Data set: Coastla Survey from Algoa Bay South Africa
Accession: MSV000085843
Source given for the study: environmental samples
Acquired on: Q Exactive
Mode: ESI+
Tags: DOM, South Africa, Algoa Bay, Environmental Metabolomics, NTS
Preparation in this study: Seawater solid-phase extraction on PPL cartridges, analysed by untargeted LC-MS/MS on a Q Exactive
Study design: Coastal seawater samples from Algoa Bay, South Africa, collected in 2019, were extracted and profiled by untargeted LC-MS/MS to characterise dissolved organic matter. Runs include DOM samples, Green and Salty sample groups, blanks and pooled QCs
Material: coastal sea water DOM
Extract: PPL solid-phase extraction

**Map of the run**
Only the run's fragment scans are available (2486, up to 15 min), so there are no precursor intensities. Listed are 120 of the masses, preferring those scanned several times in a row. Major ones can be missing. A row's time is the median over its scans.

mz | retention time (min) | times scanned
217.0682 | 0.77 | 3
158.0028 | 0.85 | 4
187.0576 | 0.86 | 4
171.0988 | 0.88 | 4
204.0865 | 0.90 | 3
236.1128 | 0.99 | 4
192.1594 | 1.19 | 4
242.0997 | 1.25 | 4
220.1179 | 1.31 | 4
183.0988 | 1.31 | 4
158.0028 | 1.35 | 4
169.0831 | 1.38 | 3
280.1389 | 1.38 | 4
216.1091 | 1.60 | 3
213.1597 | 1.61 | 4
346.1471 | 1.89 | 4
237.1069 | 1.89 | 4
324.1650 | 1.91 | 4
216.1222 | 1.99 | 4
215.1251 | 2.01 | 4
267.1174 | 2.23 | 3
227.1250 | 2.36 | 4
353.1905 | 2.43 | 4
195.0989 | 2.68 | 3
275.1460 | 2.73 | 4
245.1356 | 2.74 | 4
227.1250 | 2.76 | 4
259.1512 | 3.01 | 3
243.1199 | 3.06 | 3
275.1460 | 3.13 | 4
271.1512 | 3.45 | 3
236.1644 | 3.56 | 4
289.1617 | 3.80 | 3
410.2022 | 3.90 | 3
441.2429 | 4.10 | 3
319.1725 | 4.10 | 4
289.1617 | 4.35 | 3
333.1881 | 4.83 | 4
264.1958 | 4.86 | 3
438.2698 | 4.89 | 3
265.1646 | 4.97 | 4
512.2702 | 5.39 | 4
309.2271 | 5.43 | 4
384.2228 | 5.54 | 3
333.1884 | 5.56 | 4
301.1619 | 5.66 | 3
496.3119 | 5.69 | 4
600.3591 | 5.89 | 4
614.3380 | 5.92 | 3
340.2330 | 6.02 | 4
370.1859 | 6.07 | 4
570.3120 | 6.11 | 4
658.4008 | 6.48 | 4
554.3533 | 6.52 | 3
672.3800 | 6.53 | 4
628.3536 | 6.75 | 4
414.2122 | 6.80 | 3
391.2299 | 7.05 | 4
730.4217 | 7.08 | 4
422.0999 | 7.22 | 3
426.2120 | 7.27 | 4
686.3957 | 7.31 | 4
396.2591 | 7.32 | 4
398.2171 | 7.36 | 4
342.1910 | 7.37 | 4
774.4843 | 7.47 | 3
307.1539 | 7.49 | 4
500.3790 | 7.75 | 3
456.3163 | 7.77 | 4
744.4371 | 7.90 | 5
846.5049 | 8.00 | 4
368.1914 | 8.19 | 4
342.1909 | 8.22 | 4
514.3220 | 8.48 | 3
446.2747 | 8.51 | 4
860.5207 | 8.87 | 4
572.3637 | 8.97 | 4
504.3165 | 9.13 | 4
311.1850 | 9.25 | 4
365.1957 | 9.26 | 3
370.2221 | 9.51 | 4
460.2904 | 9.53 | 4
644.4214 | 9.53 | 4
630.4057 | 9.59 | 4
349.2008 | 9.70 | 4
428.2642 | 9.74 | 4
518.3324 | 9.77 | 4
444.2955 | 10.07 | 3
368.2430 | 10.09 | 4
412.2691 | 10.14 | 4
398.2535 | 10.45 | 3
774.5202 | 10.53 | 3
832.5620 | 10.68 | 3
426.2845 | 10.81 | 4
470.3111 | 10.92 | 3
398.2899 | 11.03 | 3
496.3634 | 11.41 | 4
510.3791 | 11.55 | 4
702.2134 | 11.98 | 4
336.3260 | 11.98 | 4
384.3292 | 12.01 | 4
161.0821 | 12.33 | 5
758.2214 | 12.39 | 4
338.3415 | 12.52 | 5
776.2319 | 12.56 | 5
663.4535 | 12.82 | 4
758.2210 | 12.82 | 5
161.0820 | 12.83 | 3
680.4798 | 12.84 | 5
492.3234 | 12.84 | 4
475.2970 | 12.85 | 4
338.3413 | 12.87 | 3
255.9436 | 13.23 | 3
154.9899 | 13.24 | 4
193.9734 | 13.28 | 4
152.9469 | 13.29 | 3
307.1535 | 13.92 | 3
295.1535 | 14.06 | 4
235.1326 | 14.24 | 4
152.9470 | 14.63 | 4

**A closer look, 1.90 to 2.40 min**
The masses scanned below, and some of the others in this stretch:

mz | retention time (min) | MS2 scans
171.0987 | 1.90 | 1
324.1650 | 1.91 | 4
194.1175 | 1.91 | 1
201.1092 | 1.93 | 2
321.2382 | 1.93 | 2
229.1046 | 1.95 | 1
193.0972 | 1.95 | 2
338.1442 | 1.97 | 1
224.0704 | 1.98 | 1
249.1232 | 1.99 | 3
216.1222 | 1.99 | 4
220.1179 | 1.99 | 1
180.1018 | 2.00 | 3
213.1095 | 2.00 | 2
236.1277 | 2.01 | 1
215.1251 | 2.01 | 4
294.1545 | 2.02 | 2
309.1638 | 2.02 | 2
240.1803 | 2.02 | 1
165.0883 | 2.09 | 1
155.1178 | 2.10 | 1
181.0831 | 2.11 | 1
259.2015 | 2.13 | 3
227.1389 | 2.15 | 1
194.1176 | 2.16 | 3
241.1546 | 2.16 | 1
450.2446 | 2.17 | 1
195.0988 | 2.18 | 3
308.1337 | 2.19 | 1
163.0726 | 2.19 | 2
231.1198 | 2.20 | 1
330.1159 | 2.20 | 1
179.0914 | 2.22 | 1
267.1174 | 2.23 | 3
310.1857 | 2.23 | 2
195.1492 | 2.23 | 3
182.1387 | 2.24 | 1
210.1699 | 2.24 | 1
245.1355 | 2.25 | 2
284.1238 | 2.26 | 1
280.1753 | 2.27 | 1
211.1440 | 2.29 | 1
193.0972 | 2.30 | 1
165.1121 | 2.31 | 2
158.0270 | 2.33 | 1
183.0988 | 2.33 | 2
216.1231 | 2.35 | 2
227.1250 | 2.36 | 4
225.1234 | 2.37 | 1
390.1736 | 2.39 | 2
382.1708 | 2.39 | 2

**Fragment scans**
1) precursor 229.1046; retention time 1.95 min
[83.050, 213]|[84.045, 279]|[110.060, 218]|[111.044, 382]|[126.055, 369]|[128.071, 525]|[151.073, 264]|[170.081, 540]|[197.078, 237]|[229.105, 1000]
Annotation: Ion formula probably C9H18NaO5+. The call may need more than this one scan.

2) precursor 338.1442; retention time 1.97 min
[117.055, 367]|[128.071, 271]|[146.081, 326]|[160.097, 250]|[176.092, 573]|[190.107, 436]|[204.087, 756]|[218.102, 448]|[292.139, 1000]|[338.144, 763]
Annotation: Ion formula probably C13H24NO9+. Estimated probability 0.54.
Assigned peaks:
117.055 C5H9O3+
128.071 C6H10NO2+
146.081 C6H12NO3+
160.097 C7H14NO3+
176.092 C7H14NO4+
190.107 C8H16NO4+
204.087 C8H14NO5+
218.102 C9H16NO5+
292.139 C12H22NO7+ loss of CH2O2
338.144 precursor

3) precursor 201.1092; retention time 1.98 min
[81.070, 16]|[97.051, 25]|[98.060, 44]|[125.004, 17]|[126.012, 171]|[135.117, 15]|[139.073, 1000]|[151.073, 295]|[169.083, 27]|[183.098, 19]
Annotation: Ion formula probably C6H13N6O2+. Estimated probability 0.82.
Structure candidates for C6H12N6O2 [M+H]+, most likely first:
COCNc1nc(N)nc(NCO)n1 41%
something else 59%

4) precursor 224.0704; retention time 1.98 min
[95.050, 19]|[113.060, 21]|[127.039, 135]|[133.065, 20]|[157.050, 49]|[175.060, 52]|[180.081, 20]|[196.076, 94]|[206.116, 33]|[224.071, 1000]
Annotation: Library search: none. No confident formula. Losses from the precursor: CO to 196.076, CO2 to 180.081. Small ions: 113.060 C6H9O2+, 95.050 C6H7O+.

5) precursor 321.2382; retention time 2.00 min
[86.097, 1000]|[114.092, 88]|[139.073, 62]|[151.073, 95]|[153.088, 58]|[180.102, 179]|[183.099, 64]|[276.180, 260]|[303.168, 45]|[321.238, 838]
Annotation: Ion formula probably C15H33N2O5+. Estimated probability 0.74.
Assigned peaks:
86.097 C5H12N+
114.092 C6H12NO+
276.180 C13H26NO5+ loss of C2H7N
321.238 precursor

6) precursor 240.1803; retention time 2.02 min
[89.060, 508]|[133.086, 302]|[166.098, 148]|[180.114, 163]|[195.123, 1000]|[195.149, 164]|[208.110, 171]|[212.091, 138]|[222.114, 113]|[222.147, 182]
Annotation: Ion C10H26NO5+, likely [M+NH4]+ of C10H22O5; structure open. Estimated probability 0.88. Likely class: Organooxygen compounds. A better scan would help confirm this.
Structure candidates for C10H22O5 [M+NH4]+, most likely first:
3,6,9,12-Tetraoxatetradecan-1-ol, CCOCCOCCOCCOCCO 39%
something else 61%
Assigned peaks:
89.060 C4H9O2+
195.123 C8H19O5+ loss of C2H7N

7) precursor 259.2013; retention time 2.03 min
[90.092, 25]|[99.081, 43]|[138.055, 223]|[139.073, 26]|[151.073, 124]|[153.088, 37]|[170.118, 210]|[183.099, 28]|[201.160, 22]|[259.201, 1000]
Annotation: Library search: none. No confident formula. Small ions: 170.118 C9H16NO2+, 99.081 C6H11O+, 90.092 C4H12NO+.

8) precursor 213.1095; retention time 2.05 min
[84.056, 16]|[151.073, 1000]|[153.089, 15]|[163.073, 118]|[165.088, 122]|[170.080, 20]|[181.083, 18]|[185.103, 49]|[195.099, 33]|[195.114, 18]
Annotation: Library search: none. No confident formula.

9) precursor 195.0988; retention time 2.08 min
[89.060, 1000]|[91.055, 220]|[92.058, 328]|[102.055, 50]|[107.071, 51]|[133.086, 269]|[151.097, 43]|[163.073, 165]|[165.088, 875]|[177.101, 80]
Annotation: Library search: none. No confident formula. Losses from the precursor: CH2O to 165.088, CH4O to 163.073. Small ions: 133.086 C6H13O3+, 107.071 C4H11O3+, 89.060 C4H9O2+. Commonly read as 133.086 (polyethylene glycol unit), 89.060 (polyethylene glycol unit), though other structures fit.

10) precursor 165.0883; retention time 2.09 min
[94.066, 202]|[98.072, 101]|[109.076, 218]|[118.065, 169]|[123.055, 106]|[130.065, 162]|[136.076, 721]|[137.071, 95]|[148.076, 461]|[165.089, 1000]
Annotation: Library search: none. No confident formula. Small ions: 137.071 C7H9N2O+, 136.076 C8H10NO+, 123.055 C6H7N2O+, 118.065 C8H8N+, 109.076 C6H9N2+, 98.072 C4H8N3+, 94.066 C6H8N+. Commonly read as 136.076 (tyrosine immonium), though other structures fit.

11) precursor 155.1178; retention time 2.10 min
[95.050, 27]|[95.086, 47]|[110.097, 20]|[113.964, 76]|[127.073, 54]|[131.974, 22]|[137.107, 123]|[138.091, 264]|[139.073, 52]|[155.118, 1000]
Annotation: Ion formula probably C8H15N2O+. Estimated probability 0.81.
Assigned peaks:
95.050 C6H7O+ loss of C2H8N2
95.086 C7H11+ loss of CH4N2O
110.097 C7H12N+ loss of CH3NO
137.107 C8H13N2+ loss of H2O
138.091 C8H12NO+ loss of NH3
155.118 precursor

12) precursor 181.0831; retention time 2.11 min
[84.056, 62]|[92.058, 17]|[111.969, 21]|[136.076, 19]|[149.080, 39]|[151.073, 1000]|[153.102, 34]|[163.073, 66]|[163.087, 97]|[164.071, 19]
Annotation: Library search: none. Ranked ion formulas (unconfirmed): C6H9N6O+ 0.79. The first would be C6H8N6O as [M+H]+. Under C6H9N6O+: assigned ions: 163.073 C6H7N6+, 84.056 C3H6N3+. Losses from the precursor: CH2O to 151.073.

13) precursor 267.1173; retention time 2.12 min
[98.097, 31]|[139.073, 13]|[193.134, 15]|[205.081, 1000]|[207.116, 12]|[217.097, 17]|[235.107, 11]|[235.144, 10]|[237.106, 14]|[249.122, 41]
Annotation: Ion C8H16N6NaO3+, likely [M+Na]+ of C8H16N6O3; structure open. Estimated probability 0.76.
Structure candidates for C8H16N6O3 [M+Na]+, most likely first:
COCN(COC)c1nc(N)nc(NCO)n1 47%
COCNc1nc(NCO)nc(NCOC)n1 10%
COCNc1nc(N)nc(N(CO)COC)n1 5%
something else 38%
Assigned peaks:
205.081 C6H10N6NaO+ loss of C2H6O2

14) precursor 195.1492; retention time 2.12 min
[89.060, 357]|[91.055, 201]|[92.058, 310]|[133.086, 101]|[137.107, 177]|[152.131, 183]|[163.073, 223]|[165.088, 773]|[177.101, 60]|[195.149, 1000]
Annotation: Ion formula probably C11H19N2O+. Possibly formed in the source.

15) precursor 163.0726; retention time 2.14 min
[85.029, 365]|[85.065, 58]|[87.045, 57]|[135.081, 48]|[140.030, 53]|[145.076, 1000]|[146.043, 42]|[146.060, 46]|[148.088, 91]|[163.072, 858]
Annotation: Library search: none. No confident formula. Small ions: 87.045 C4H7O2+, 85.065 C5H9O+, 85.029 C4H5O2+.

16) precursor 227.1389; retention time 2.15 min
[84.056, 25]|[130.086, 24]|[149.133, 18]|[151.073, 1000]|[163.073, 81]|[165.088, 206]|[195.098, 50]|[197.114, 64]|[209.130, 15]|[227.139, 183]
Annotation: Ion formula probably C11H19N2O3+. A better scan would help confirm this. Some main peaks are unassigned, so the spectrum may be mixed.

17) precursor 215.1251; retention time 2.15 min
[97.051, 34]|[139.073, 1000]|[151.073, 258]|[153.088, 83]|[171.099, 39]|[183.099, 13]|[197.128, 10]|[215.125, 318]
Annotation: [M+H]+ of C7H14N6O2; a weak lead is 2-N,4-N-bis(methoxymethyl)-1,3,5-triazine-2,4,6-triamine, COCNc1nc(N)nc(NCOC)n1 or something close to it. Estimated probability 0.51.

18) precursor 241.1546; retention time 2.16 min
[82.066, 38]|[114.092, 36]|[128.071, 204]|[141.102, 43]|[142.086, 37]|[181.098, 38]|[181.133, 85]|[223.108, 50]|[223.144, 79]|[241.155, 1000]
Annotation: The ion is C12H21N2O3+. Estimated probability 0.99. Likely class: Carboxylic acids and derivatives.
Assigned peaks:
82.066 C5H8N+
114.092 C6H12NO+
128.071 C6H10NO2+
141.102 C7H13N2O+
142.086 C7H12NO2+ loss of C5H9NO
181.098 C9H13N2O2+ loss of C3H8O
181.133 C10H17N2O+ loss of C2H4O2
223.144 C12H19N2O2+ loss of H2O
241.155 precursor

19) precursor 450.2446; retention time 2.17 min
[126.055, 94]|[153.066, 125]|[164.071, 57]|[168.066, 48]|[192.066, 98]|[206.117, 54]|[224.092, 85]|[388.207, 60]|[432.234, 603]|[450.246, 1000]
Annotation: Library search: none. No confident formula. Losses from the precursor: H2O to 432.234. Small ions: 168.066 C8H10NO3+, 153.066 C7H9N2O2+, 126.055 C6H8NO2+.

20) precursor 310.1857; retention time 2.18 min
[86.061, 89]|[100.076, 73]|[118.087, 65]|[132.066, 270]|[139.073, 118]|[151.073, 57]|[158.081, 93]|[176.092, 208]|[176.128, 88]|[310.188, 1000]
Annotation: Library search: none. No confident formula. Small ions: 132.066 C5H10NO3+, 118.087 C5H12NO2+, 100.076 C5H10NO+, 86.061 C4H8NO+.

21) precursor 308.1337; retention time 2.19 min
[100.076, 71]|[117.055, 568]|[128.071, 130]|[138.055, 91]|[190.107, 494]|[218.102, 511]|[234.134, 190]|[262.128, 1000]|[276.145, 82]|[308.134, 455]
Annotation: The ion is C12H22NO8+. Estimated probability 0.99. Likely class: Carboxylic acids and derivatives.
Assigned peaks:
100.076 C5H10NO+
117.055 C5H9O3+
128.071 C6H10NO2+
138.055 C7H8NO2+
190.107 C8H16NO4+
218.102 C9H16NO5+ loss of C3H6O3
234.134 C10H20NO5+ loss of C2H2O3
262.128 C11H20NO6+ loss of CH2O2
308.134 precursor

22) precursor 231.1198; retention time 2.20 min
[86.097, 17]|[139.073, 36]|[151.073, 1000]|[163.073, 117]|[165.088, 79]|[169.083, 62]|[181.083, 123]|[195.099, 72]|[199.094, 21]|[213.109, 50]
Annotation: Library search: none. No confident formula.

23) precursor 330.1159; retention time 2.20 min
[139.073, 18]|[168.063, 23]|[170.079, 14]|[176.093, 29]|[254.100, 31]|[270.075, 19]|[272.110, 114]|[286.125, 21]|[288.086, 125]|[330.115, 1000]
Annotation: Ion C12H21NNaO8+, likely [M+Na]+ of C12H21NO8; structure open. Estimated probability 0.91. Likely class: Carboxylic acids and derivatives. This ion alone may not settle the call.
Assigned peaks:
139.073 C6H12NaO2+
168.063 C6H11NNaO3+
170.079 C6H13NNaO3+
254.100 C10H17NNaO5+ loss of C2H4O3
272.110 C10H19NNaO6+ loss of C2H2O2
330.115 precursor

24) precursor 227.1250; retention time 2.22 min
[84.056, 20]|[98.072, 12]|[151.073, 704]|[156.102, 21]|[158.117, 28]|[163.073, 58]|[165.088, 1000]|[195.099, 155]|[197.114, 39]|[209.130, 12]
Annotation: Ion formula probably C8H15N6O2+. This ion alone may not settle the call. Estimated probability 0.67.
Assigned peaks:
163.073 C6H7N6+
165.088 C6H9N6+ loss of C2H6O2
195.099 C7H11N6O+ loss of CH4O

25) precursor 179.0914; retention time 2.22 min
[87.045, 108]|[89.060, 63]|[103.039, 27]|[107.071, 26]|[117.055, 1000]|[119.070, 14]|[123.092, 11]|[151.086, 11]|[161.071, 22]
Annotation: Ion C7H15O5+, likely [M+H]+ of C7H14O5; structure open. Estimated probability 1.00.
Structure candidates for C7H14O5 [M+H]+, most likely first:
2-(2-hydroxyethoxy)ethyl 2-methoxyacetate, COCC(=O)OCCOCCO 17%
something else 83%
Assigned peaks:
87.045 C4H7O2+ loss of C3H8O3
89.060 C4H9O2+ loss of C3H6O3
117.055 C5H9O3+ loss of C2H6O2

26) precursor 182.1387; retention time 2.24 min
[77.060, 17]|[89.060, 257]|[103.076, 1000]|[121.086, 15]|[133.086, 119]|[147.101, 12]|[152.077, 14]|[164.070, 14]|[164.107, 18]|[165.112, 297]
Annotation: Likely Triethylene glycol monomethyl ether, COCCOCCOCCO (C7H16O4, [M+NH4]+). Estimated probability 0.80. Likely class: Organooxygen compounds.
Structure candidates for C7H16O4 [M+NH4]+, most likely first:
Triethylene glycol monomethyl ether, COCCOCCOCCO 80%
something else 20%
Assigned peaks:
89.060 C4H9O2+
103.076 C5H11O2+ (piece *CCOCCOC)
133.086 C6H13O3+
165.112 C7H17O4+ loss of NH3

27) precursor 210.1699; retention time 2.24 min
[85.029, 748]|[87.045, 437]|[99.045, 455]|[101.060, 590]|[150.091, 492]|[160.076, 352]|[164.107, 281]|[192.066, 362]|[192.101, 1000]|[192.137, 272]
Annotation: The ion is C9H24NO4+. A better scan would help confirm this.

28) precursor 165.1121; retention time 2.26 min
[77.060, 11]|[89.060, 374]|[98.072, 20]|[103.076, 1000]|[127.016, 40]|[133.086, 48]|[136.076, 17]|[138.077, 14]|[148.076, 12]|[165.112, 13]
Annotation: Comes out with scan 26, and the two masses fit one molecule, C7H16O4, as [M+NH4]+ there and [M+H]+ here. The ion is then C7H17O4+.
Assigned peaks:
89.060 C4H9O2+ loss of C3H8O2
103.076 C5H11O2+ loss of C2H6O2
133.086 C6H13O3+ loss of CH4O
165.112 precursor

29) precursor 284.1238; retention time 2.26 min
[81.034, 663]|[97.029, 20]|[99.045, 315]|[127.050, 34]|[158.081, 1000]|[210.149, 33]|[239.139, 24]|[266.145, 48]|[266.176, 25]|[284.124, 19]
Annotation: Ion formula probably C12H18N3O5+. Estimated probability 0.57.
Structure candidates for C12H17N3O5 [M+H]+, most likely first:
CC(=O)NC1CC(n2cc(C)c(=O)[nH]c2=O)OC1CO 4%
Cc1cn(C2CC3C(COC(C)N3O)O2)c(=O)[nH]c1=O 4%
CC(=O)NCC1OC(n2cc(C)c(=O)[nH]c2=O)CC1O 3%
something else 89%
Assigned peaks:
81.034 C5H5O+
99.045 C5H7O2+
158.081 C7H12NO3+
284.124 precursor

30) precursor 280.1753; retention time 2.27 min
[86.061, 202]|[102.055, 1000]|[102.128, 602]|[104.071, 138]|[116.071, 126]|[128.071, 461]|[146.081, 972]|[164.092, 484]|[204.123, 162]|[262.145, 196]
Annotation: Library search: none. Ranked ion formulas (unconfirmed): C12H26NO6+ 0.81. Under C12H26NO6+: fragment formulas: 204.123 C9H18NO4+, 164.092 C6H14NO4+.

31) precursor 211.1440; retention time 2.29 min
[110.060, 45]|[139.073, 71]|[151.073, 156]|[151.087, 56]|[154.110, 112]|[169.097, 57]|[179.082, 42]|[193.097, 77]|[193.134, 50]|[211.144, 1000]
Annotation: Ion formula probably C11H19N2O2+. Estimated probability 0.87.
Assigned peaks:
110.060 C6H8NO+
151.087 C8H11N2O+ loss of C3H8O
169.097 C8H13N2O2+ loss of C3H6
193.134 C11H17N2O+ loss of H2O
211.144 precursor

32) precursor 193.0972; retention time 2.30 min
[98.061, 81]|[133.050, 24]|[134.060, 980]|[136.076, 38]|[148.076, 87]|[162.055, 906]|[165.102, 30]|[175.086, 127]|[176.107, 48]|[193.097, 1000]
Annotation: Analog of cotinine (CN1C(=O)CCC1c1cccnc1); mass difference +15.9949, +O. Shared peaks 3, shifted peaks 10. That gives C10H12N2O2 ([M+H]+). The link is tentative.
Assigned peaks:
134.060 C8H8NO+ loss of C2H5NO
136.076 C8H10NO+ loss of C2H3NO
148.076 C9H10NO+ loss of CH3NO
162.055 C9H8NO2+ loss of CH5N
165.102 C9H13N2O+ loss of CO
175.086 C10H11N2O+ loss of H2O
193.097 precursor

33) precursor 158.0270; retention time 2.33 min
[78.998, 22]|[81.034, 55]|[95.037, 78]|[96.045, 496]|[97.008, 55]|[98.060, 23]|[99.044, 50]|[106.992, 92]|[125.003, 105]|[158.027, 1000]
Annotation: Ion C6H8NO2S+, likely [M+H]+ of C6H7NO2S; structure open. Estimated probability 0.85.
Structure candidates for C6H7NO2S [M+H]+, most likely first:
2-methylsulfonylpyridine, CS(=O)(=O)c1ccccn1 35%
something else 65%
Assigned peaks:
81.034 C5H5O+ loss of CH3NOS
95.037 C5H5NO+•
96.045 C5H6NO+ loss of CH2OS
98.060 C5H8NO+ loss of COS
99.044 C5H7O2+ loss of CHNS
158.027 precursor

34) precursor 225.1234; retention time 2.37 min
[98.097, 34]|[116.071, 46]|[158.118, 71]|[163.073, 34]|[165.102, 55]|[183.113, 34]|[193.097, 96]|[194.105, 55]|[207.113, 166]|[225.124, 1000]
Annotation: Ion C11H17N2O3+, likely [M+H]+ of C11H16N2O3; structure open. Estimated probability 0.83.
Assigned peaks:
98.097 C6H12N+
116.071 C5H10NO2+
158.118 C8H16NO2+ loss of C3HNO
165.102 C9H13N2O+ loss of C2H4O2
183.113 C9H15N2O2+ loss of C2H2O
193.097 C10H13N2O2+ loss of CH4O
194.105 C10H14N2O2+•
207.113 C11H15N2O2+ loss of H2O
225.124 precursor

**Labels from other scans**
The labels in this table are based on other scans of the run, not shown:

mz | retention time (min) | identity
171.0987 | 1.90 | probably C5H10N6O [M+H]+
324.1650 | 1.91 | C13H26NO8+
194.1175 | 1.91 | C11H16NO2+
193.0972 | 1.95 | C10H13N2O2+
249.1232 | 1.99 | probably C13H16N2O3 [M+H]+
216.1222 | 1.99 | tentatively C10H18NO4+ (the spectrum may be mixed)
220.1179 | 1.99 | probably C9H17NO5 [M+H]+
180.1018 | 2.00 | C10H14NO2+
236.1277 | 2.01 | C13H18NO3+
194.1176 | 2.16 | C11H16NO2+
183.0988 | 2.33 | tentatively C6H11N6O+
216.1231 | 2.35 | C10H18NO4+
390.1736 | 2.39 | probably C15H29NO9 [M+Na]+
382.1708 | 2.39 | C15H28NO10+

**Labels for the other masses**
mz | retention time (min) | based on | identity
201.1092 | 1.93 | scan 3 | tentatively C6H13N6O2+
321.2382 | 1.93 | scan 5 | tentatively C15H33N2O5+
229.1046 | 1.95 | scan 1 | tentatively C9H18NaO5+
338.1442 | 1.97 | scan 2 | tentatively C13H24NO9+
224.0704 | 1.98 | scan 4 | unassigned
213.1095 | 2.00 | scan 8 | unassigned
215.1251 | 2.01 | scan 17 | tentatively 2-N,4-N-bis(methoxymethyl)-1,3,5-triazine-2,4,6-triamine or an isomer, C7H14N6O2 [M+H]+, usually a lab contaminant
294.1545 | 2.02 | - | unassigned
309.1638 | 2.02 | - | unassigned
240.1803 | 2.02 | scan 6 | probably C10H22O5 [M+NH4]+
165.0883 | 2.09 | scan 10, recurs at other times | unassigned (perhaps background, or a peak's tail)
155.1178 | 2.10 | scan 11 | tentatively C8H15N2O+
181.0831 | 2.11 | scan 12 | unassigned
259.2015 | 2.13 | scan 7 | unassigned
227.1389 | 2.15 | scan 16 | tentatively C11H19N2O3+ (the spectrum may be mixed)
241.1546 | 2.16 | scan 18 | C12H21N2O3+
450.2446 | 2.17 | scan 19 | unassigned
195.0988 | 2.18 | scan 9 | unassigned
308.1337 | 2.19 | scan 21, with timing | probably [M+H]+ of the molecule that gives 330.1159 (C12H21NO8)
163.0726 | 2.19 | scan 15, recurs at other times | unassigned (perhaps background, or a peak's tail)
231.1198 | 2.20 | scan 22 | unassigned
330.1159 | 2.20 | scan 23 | probably C12H21NO8 [M+Na]+
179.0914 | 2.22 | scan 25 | probably C7H14O5 [M+H]+
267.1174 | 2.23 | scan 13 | probably C8H16N6O3 [M+Na]+
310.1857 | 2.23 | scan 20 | unassigned
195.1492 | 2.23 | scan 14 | tentatively C11H19N2O+
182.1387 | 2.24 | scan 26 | likely Triethylene glycol monomethyl ether, C7H16O4 [M+NH4]+, usually a lab contaminant
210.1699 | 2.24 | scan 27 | probably C9H24NO4+
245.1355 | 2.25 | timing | probably [M+H]+ of the molecule that gives 267.1174 (C8H16N6O3)
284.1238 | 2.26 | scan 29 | tentatively C12H18N3O5+
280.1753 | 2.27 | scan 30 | unassigned
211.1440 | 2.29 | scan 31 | tentatively C11H19N2O2+
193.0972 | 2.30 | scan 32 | probably C10H12N2O2 [M+H]+
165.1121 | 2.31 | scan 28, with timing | probably [M+H]+ of the molecule that gives 182.1387 (likely Triethylene glycol monomethyl ether), usually a lab contaminant
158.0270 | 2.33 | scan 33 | probably C6H7NO2S [M+H]+
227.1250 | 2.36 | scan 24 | tentatively C8H15N6O2+
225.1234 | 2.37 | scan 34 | probably C11H16N2O3 [M+H]+

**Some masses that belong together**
- At 2.20 min, 2 masses probably come from one molecule, C12H21NO8: 330.1159 [M+Na]+ and 308.1337 [M+H]+.
- At 2.23 min, 2 masses probably come from one molecule, C8H16N6O3: 267.1174 [M+Na]+ and 245.1355 [M+H]+.
- At 2.24 min, 2 masses probably come from one molecule, likely Triethylene glycol monomethyl ether (C7H16O4), usually a lab contaminant: 182.1387 [M+NH4]+ and 165.1121 [M+H]+.